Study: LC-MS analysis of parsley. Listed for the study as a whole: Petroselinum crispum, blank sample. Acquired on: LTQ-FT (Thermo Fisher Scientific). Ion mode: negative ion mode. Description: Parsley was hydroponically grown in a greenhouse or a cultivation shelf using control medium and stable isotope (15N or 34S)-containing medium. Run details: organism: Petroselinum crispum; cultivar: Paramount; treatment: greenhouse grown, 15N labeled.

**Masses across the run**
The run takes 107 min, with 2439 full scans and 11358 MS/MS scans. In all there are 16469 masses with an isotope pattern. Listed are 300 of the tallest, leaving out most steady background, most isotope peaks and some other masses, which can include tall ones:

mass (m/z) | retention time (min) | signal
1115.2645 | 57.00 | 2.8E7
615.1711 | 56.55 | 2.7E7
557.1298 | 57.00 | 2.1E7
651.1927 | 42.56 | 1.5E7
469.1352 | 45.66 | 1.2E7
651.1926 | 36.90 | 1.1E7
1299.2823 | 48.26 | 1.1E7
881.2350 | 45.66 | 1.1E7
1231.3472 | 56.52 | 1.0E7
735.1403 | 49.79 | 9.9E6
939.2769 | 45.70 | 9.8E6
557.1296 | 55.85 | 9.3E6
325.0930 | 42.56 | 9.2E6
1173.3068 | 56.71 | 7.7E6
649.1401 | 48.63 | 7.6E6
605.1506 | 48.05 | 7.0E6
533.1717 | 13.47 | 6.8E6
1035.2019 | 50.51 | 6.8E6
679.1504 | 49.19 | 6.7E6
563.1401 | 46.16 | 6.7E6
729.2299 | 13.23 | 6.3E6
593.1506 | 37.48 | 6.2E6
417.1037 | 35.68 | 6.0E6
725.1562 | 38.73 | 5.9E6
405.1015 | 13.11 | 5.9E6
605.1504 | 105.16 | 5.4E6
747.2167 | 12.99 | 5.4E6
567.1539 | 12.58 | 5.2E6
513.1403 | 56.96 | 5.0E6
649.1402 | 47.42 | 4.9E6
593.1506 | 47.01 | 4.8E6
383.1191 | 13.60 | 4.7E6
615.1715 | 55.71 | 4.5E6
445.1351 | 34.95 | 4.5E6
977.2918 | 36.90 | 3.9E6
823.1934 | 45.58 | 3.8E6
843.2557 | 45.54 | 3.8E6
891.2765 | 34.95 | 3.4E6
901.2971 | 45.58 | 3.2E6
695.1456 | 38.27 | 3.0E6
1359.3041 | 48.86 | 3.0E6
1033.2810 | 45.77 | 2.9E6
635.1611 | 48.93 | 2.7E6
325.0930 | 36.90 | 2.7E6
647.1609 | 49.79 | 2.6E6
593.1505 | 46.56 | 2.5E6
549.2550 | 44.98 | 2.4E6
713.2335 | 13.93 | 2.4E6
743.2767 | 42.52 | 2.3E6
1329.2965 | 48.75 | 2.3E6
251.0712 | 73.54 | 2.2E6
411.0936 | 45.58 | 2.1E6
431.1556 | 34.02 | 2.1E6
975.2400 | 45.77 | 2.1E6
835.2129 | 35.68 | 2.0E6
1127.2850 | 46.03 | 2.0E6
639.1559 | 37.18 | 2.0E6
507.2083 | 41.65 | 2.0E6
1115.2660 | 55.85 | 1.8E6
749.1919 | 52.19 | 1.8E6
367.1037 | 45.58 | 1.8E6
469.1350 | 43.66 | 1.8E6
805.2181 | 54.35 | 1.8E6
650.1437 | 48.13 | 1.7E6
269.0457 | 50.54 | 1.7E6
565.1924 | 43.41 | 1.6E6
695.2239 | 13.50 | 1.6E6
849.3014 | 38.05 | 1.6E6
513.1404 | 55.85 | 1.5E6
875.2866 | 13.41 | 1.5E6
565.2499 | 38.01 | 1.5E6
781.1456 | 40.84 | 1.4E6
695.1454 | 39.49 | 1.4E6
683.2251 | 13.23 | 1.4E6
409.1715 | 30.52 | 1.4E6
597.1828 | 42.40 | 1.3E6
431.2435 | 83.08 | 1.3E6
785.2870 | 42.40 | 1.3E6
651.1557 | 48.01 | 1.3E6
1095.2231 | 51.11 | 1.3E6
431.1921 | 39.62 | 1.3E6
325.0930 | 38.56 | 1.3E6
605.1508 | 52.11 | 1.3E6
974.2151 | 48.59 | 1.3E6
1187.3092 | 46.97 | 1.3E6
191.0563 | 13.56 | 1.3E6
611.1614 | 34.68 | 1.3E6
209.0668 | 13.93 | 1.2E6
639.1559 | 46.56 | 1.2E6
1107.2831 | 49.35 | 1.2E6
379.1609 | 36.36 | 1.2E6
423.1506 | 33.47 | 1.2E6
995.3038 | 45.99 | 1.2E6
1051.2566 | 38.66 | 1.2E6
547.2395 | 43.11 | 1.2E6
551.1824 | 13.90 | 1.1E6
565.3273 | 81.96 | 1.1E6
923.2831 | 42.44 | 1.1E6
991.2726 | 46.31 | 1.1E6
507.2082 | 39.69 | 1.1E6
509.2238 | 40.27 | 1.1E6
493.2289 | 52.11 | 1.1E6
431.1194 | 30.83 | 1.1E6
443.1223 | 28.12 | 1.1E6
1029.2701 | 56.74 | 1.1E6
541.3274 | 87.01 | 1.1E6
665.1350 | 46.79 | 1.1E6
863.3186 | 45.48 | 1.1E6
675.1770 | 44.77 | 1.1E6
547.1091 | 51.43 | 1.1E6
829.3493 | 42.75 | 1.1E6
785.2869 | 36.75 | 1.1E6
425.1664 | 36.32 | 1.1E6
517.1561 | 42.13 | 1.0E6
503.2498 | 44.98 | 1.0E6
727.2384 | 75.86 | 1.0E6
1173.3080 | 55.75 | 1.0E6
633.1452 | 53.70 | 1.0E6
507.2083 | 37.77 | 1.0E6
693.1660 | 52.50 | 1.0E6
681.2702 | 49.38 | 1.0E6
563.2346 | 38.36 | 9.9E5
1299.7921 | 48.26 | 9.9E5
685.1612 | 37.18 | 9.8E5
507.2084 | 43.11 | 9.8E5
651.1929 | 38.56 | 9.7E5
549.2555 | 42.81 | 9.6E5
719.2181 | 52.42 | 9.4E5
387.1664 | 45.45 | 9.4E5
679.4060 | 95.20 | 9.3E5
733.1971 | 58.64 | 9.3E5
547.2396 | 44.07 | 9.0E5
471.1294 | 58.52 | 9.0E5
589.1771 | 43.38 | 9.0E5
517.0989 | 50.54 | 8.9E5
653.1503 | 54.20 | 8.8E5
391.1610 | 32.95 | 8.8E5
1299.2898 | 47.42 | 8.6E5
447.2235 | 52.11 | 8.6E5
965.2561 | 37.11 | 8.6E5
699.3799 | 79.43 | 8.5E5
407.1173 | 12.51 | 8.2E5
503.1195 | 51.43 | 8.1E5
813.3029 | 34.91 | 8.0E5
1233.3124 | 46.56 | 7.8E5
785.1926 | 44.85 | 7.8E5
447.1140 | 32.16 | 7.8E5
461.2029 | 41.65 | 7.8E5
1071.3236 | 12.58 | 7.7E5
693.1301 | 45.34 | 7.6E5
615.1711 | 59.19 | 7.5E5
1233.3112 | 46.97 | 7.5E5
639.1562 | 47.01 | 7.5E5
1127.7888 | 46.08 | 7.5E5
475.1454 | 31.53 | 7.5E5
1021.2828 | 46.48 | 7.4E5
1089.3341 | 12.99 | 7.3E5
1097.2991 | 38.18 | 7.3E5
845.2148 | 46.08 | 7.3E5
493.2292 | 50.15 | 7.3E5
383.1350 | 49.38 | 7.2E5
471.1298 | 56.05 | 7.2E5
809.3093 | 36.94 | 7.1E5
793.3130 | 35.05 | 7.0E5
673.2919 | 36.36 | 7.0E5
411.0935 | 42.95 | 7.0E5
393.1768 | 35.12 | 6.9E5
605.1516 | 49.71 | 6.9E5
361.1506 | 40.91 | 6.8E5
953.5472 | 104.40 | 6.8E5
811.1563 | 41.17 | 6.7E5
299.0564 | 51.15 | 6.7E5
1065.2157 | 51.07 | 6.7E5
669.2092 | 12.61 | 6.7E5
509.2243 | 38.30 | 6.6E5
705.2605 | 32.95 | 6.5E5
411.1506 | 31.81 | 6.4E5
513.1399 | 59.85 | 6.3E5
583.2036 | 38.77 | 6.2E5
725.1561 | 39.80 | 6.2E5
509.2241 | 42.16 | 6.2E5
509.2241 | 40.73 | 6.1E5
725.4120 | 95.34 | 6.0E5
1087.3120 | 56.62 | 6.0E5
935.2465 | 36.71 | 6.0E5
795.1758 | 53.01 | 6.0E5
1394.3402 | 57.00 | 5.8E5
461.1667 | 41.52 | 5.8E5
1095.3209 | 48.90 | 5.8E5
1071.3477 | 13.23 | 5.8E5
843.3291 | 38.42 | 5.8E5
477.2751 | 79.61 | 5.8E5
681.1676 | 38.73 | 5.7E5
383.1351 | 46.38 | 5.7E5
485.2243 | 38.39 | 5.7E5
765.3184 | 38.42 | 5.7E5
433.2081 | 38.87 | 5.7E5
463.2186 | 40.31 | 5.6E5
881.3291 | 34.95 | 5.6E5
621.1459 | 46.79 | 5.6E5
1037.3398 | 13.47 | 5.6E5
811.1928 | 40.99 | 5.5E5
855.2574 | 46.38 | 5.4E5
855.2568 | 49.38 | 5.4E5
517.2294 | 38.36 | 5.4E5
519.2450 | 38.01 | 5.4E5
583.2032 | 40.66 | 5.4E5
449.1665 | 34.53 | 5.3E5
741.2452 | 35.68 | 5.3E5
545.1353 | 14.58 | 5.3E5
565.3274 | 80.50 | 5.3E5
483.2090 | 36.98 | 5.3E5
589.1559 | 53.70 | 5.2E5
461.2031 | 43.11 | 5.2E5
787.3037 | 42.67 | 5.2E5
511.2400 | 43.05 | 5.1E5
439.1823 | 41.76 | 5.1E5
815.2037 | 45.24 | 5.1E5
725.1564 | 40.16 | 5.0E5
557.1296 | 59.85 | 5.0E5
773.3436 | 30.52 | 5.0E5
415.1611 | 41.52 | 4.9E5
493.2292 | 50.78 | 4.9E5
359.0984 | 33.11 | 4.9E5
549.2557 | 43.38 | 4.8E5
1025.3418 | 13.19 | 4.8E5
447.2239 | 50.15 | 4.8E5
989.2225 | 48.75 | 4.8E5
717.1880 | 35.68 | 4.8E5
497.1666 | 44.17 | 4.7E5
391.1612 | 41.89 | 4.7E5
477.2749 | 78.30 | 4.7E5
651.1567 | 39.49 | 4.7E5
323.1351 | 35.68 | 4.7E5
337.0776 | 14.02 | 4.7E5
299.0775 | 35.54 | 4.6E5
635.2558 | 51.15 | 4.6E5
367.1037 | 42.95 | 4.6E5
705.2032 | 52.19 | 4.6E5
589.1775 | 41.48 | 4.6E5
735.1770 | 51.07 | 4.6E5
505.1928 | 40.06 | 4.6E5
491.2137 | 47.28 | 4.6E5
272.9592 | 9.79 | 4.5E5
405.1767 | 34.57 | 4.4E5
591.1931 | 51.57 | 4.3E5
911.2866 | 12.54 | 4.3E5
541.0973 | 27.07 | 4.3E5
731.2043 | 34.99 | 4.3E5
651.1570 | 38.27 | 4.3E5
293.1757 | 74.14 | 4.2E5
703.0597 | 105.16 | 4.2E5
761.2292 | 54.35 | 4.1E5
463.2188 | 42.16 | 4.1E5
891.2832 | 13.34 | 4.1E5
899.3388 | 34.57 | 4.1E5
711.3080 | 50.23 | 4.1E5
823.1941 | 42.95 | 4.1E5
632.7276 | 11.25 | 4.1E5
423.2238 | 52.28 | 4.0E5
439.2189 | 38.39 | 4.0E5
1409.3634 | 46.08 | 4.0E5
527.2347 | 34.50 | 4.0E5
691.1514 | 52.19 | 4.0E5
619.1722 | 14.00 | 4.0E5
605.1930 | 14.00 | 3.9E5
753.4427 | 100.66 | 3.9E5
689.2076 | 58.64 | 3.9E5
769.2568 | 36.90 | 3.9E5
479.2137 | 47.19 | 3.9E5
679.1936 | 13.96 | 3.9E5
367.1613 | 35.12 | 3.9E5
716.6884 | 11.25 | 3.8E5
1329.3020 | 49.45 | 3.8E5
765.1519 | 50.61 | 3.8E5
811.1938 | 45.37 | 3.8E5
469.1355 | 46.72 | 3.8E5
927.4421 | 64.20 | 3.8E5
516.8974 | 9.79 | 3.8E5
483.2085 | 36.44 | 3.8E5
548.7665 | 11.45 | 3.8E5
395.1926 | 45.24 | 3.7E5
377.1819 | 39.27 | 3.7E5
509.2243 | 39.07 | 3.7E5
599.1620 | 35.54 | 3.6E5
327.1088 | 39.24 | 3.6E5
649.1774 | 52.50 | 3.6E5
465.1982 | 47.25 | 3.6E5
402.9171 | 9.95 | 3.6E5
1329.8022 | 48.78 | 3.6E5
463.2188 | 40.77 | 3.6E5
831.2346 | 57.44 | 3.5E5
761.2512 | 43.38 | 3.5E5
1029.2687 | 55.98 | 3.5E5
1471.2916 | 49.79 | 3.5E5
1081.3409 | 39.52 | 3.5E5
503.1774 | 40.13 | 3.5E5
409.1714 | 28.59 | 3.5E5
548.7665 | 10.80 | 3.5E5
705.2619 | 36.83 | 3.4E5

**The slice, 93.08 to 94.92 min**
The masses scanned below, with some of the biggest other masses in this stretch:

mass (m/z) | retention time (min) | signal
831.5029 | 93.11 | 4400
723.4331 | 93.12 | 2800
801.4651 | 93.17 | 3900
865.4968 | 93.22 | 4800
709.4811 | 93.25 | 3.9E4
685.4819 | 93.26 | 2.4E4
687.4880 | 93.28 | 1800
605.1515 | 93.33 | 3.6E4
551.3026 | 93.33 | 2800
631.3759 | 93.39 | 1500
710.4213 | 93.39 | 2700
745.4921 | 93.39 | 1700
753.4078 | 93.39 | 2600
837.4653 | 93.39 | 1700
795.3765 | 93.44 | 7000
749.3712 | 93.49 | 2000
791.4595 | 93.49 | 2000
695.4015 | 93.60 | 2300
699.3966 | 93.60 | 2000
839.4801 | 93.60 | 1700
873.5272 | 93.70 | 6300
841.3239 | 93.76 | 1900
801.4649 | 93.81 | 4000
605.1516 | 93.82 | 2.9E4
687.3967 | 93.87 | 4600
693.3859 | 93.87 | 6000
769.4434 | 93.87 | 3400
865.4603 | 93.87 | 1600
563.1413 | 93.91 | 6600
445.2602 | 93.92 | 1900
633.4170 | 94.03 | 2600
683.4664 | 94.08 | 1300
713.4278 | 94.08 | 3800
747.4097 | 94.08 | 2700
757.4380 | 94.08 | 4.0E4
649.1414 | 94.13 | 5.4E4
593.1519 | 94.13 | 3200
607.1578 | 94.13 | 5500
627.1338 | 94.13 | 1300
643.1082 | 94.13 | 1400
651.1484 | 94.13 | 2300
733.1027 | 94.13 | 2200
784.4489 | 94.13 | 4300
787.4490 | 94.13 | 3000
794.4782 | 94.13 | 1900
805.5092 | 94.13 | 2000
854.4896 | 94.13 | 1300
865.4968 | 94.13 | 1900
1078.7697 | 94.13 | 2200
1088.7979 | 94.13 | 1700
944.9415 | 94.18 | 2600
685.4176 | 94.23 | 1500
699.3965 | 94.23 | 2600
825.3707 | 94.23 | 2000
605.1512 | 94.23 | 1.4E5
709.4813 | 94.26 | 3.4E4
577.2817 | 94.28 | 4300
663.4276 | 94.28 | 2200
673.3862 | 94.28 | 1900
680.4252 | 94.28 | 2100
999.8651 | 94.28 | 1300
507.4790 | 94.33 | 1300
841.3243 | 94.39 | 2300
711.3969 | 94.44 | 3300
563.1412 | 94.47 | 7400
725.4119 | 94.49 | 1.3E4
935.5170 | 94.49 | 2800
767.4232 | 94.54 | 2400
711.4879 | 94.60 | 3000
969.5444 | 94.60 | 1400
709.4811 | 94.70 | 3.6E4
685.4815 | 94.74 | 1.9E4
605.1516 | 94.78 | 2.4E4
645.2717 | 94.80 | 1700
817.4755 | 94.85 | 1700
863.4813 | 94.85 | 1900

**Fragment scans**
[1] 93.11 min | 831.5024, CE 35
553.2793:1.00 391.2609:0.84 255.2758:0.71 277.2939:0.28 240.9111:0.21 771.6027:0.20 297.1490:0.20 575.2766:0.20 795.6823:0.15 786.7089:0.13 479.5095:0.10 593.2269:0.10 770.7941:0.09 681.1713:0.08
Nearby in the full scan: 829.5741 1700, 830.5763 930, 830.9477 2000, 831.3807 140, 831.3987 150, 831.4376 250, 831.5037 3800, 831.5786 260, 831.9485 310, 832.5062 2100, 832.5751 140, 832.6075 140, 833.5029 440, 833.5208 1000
A weak lead: PI 34:3, C43H77O13P, [M-H]-. Estimated probability 0.69.

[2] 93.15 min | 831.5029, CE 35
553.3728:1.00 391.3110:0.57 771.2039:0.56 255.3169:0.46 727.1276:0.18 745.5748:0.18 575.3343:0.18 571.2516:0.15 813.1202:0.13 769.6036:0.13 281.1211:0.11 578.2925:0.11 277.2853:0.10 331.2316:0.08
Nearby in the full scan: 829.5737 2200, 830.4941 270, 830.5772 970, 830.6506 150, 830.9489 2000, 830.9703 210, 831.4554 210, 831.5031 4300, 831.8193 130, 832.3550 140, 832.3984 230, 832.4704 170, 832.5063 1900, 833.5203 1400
Ion formula probably C43H76O13P-. This scan alone may not settle the call.

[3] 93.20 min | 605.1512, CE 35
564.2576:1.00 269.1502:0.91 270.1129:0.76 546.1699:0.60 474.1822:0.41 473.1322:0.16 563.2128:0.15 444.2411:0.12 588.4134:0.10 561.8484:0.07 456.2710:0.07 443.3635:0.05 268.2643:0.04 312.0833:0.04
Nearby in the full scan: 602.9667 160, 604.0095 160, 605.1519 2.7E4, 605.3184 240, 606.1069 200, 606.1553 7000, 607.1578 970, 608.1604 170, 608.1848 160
Ion formula probably C28H29O15-. This scan alone may not settle the call. Some main peaks are unassigned, so the spectrum may be mixed.

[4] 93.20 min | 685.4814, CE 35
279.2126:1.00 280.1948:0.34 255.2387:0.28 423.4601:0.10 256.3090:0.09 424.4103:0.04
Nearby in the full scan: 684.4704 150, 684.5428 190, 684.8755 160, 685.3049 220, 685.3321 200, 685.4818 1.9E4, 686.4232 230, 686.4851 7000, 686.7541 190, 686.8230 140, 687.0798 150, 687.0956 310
[M-H]- of C38H71O8P; a weak lead is CCCCCC=CCC=CCCCCCCCC(=O)OC(COC(=O)CCCCCCCCCCCCCCC)COP(=O)(O)OC or something close to it. This scan alone may not settle the call. Estimated probability 0.69.

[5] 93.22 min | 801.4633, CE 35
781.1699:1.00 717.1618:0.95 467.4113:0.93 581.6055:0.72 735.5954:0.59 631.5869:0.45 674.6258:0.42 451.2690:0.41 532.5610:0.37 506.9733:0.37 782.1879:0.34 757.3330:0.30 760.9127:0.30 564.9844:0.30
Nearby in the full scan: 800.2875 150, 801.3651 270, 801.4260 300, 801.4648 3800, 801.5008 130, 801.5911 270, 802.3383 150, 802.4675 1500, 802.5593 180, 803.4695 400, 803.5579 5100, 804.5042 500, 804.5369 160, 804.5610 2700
Ion formula probably C41H69O15-. This scan alone may not settle the call. Some main peaks are unassigned, so the spectrum may be mixed.

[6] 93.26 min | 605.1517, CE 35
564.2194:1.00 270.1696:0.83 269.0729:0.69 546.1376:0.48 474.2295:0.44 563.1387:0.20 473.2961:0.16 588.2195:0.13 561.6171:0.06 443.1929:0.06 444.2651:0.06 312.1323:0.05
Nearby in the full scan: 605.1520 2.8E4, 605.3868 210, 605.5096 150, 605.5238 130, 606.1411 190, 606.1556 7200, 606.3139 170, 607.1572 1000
Ion formula probably C28H29O15-. This scan alone may not settle the call. Some main peaks are unassigned, so the spectrum may be mixed.

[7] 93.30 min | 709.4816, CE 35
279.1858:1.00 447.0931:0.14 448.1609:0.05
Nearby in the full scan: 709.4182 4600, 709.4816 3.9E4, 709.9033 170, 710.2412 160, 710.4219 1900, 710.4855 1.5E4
Ion formula probably C40H70O8P-. This scan alone may not settle the call.

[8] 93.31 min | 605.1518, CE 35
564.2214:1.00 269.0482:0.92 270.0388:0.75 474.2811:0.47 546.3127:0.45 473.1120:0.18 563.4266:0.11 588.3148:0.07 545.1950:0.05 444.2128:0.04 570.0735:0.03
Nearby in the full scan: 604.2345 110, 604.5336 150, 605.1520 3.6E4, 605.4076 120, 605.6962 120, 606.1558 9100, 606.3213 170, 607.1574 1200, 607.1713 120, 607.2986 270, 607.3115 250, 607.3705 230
Ion formula probably C28H29O15-. Some main peaks are unassigned, so the spectrum may be mixed.

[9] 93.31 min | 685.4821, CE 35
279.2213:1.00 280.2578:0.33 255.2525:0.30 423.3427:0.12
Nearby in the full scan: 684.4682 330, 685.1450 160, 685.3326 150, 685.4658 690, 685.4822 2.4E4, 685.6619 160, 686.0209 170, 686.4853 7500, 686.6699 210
Ion formula probably C38H70O8P-. This scan alone may not settle the call. Some main peaks are unassigned, so the spectrum may be mixed.

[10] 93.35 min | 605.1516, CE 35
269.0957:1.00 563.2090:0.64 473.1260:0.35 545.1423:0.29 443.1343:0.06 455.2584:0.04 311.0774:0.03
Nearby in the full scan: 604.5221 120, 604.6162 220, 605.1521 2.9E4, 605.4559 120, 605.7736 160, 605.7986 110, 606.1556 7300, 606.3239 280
Composition C28H29O15-; not identified further. This scan alone may not settle the call.

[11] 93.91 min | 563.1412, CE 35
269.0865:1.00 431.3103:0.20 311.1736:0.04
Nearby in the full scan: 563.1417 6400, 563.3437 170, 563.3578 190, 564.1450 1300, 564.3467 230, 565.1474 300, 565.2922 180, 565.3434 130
Ion formula probably C26H27O14-. This scan alone may not settle the call.

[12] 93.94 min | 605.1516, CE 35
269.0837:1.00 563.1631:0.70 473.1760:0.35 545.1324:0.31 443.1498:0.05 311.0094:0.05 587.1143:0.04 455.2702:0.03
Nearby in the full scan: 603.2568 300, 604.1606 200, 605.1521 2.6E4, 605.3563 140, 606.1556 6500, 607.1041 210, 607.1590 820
Losses from the precursor: C2H4O2 to 545.1324. Ion formula probably C28H29O15-. This scan alone may not settle the call.

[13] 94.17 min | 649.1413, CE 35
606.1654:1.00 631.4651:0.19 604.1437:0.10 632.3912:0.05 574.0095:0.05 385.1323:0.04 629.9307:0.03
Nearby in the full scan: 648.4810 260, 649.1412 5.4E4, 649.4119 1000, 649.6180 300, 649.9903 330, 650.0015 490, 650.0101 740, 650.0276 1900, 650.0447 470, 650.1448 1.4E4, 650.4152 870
Candidate ion formulas, none certain: C21H35N2O17P2- 0.12.

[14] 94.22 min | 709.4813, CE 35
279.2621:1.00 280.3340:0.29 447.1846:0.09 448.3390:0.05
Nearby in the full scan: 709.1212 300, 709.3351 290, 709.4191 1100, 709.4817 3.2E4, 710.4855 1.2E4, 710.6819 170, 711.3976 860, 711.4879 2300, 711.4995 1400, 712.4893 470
Ion formula probably C40H70O8P-. This scan alone may not settle the call. Some main peaks are unassigned, so the spectrum may be mixed.

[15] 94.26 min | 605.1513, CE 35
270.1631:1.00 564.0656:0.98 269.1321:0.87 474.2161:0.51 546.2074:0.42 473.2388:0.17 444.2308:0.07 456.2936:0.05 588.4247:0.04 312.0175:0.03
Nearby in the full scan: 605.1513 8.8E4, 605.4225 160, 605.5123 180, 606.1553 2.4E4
Ion formula probably C28H29O15-. This scan alone may not settle the call. Some main peaks are unassigned, so the spectrum may be mixed.

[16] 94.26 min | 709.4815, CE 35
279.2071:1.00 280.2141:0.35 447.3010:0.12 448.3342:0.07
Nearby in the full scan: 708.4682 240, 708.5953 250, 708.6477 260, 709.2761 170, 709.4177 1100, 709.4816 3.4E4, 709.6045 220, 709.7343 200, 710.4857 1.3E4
Ion formula probably C40H70O8P-. This scan alone may not settle the call.

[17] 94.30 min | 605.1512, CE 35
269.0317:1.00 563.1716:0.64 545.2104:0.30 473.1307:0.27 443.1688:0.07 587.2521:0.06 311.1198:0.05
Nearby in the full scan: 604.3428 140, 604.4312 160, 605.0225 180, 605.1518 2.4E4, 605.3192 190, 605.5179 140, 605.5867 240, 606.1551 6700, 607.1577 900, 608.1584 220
Ion formula probably C28H29O15-. This scan alone may not settle the call.

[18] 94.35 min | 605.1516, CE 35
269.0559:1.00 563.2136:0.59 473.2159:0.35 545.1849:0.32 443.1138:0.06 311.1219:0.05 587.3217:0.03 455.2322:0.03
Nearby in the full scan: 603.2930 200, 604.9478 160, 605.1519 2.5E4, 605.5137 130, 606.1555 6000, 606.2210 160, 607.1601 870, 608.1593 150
Ion formula probably C28H29O15-. This scan alone may not settle the call. Some main peaks are unassigned, so the spectrum may be mixed.

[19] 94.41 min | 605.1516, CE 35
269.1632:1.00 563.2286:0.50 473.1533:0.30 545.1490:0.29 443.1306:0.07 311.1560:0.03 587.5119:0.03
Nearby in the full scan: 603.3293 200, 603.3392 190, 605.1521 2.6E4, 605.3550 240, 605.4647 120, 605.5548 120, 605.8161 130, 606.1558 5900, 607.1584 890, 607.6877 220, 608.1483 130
Ion formula probably C28H29O15-. This scan alone may not settle the call.

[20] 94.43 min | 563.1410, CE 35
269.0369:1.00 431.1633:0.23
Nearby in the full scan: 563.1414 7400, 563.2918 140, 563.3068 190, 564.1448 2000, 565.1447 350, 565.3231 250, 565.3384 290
Composition C26H27O14-; not identified further. This scan alone may not settle the call. Some main peaks are unassigned, so the spectrum may be mixed.

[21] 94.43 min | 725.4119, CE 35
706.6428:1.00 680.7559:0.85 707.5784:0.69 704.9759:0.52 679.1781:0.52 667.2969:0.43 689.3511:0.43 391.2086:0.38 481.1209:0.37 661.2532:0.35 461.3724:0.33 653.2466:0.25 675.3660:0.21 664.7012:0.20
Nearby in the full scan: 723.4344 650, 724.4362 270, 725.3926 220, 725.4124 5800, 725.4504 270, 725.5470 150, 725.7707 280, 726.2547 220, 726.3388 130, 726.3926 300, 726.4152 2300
Ion formula probably C38H61O13-. Some main peaks are unassigned, so the spectrum may be mixed.

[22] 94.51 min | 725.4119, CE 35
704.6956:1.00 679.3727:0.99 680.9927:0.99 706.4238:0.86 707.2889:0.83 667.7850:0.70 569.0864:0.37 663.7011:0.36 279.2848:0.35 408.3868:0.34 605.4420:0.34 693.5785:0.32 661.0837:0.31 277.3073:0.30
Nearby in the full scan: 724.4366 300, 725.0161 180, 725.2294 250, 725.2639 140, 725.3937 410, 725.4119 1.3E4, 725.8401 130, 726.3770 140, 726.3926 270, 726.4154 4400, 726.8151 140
Losses from the precursor: C2H6O to 679.3727. Ion formula probably C38H61O13-. Some main peaks are unassigned, so the spectrum may be mixed.

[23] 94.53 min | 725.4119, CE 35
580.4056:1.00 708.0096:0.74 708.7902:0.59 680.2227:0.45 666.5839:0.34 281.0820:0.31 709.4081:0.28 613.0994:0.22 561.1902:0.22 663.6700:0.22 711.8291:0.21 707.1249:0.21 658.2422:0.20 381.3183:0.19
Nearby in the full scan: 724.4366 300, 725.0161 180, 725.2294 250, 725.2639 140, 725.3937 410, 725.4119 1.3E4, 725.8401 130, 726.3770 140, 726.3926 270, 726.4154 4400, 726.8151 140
Ion formula probably C38H61O13-. This scan alone may not settle the call. Some main peaks are unassigned, so the spectrum may be mixed.

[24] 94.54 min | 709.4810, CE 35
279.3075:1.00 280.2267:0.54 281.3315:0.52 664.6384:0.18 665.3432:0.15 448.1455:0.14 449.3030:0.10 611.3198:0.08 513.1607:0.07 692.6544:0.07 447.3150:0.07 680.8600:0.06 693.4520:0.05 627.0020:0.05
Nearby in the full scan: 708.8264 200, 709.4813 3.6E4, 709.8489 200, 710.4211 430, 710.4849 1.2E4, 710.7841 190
Ion formula probably C40H70O8P-. This scan alone may not settle the call. Some main peaks are unassigned, so the spectrum may be mixed.

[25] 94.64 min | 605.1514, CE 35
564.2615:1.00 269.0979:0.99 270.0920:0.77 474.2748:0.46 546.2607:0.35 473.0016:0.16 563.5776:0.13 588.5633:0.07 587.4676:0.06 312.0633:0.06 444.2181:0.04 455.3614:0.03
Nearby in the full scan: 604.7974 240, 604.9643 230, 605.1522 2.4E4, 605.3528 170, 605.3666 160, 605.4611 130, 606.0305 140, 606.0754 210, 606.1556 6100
Ion formula probably C28H29O15-. This scan alone may not settle the call. Some main peaks are unassigned, so the spectrum may be mixed.

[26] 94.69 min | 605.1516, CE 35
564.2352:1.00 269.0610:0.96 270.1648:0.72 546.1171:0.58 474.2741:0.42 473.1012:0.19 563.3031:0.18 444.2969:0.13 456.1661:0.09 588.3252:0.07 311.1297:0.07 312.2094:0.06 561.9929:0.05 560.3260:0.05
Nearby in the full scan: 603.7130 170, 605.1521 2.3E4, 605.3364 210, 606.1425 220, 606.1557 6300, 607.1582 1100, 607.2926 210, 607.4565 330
Ion formula probably C28H29O15-. Some main peaks are unassigned, so the spectrum may be mixed.

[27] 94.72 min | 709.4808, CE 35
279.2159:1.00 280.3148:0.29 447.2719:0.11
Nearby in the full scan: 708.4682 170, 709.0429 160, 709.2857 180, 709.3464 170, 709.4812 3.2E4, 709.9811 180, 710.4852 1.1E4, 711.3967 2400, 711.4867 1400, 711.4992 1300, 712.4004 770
Ion formula probably C40H70O8P-. This scan alone may not settle the call.

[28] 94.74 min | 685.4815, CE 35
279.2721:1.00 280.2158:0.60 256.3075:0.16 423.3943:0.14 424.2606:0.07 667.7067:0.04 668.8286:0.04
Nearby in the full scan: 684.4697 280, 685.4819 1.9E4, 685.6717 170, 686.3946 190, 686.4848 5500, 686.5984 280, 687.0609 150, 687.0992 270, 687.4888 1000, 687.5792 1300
Ion formula probably C38H70O8P-.

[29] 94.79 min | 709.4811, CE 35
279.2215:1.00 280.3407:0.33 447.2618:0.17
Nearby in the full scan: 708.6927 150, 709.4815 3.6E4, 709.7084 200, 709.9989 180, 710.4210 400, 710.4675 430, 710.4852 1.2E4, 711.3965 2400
Ion formula probably C40H70O8P-. This scan alone may not settle the call. Some main peaks are unassigned, so the spectrum may be mixed.

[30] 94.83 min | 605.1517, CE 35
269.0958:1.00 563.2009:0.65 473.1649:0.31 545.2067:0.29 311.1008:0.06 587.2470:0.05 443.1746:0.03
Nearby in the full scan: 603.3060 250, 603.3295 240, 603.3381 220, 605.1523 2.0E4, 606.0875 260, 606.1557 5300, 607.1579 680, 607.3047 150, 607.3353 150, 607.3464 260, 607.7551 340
Composition C28H29O15-; not identified further. This scan alone may not settle the call. Some main peaks are unassigned, so the spectrum may be mixed.

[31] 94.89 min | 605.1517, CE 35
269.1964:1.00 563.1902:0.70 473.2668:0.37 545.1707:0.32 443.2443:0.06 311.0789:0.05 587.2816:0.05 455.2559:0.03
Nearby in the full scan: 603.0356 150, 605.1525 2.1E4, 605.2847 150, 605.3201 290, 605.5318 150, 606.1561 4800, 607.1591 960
Composition C28H29O15-; not identified further. This scan alone may not settle the call. Some main peaks are unassigned, so the spectrum may be mixed.

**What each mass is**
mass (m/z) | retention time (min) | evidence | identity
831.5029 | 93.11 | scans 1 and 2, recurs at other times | tentatively PI 34:3, C43H77O13P [M-H]- (perhaps background, or a peak's tail)
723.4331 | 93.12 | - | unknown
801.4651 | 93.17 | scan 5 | tentatively C41H69O15- (the spectrum may be mixed)
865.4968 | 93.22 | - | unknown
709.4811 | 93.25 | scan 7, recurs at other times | tentatively C40H70O8P- (perhaps background, or a peak's tail)
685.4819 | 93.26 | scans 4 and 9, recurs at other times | tentatively CCCCCC=CCC=CCCCCCCCC(=O)OC(COC(=O)CCCCCCCCCCCCCCC)COP(=O)(O)OC or an isomer, C38H71O8P [M-H]- (perhaps background, or a peak's tail)
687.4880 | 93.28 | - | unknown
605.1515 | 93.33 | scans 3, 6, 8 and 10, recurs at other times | tentatively C28H29O15- (the spectrum may be mixed) (perhaps background, or a peak's tail)
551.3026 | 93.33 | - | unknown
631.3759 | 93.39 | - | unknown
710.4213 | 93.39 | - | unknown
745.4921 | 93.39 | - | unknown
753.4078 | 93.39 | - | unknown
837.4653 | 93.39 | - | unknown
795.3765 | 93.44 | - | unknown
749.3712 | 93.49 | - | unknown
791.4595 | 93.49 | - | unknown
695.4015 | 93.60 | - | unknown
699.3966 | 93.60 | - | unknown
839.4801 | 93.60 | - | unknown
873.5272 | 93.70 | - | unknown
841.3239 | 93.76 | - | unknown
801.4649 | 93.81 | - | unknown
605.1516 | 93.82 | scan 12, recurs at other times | tentatively C28H29O15- (perhaps background, or a peak's tail)
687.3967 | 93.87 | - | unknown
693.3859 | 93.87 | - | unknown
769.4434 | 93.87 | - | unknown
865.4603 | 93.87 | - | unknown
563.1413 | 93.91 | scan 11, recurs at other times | tentatively C26H27O14- (perhaps background, or a peak's tail)
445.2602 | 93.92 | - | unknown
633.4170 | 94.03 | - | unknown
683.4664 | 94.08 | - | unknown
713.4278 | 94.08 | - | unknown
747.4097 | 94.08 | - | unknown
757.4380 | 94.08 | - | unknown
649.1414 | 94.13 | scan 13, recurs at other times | unknown (perhaps background, or a peak's tail)
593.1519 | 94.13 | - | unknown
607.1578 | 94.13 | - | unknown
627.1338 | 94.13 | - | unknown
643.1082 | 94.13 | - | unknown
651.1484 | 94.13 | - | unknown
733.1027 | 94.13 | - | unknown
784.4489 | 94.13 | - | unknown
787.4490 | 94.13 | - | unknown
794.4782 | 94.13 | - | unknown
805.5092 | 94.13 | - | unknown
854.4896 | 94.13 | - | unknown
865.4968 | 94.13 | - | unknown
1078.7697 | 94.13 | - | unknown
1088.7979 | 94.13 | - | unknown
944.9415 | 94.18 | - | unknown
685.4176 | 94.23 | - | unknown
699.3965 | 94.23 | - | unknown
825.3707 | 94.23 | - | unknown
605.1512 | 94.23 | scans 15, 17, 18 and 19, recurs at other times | tentatively C28H29O15- (the spectrum may be mixed) (perhaps background, or a peak's tail)
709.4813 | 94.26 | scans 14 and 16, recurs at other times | tentatively C40H70O8P- (the spectrum may be mixed) (perhaps background, or a peak's tail)
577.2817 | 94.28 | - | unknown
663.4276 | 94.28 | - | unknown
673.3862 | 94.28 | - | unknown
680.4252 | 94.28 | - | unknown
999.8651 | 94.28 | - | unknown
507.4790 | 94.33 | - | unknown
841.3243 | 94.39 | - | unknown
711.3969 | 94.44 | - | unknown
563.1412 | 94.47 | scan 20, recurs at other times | probably C26H27O14- (the spectrum may be mixed) (perhaps background, or a peak's tail)
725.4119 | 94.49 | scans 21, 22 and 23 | tentatively C38H61O13- (the spectrum may be mixed)
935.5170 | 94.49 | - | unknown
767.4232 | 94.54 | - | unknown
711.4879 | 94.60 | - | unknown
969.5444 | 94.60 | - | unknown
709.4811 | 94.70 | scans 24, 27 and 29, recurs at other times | tentatively C40H70O8P- (the spectrum may be mixed) (perhaps background, or a peak's tail)
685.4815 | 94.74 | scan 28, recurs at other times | tentatively C38H70O8P- (perhaps background, or a peak's tail)
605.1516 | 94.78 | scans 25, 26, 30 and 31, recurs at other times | tentatively C28H29O15- (the spectrum may be mixed) (perhaps background, or a peak's tail)
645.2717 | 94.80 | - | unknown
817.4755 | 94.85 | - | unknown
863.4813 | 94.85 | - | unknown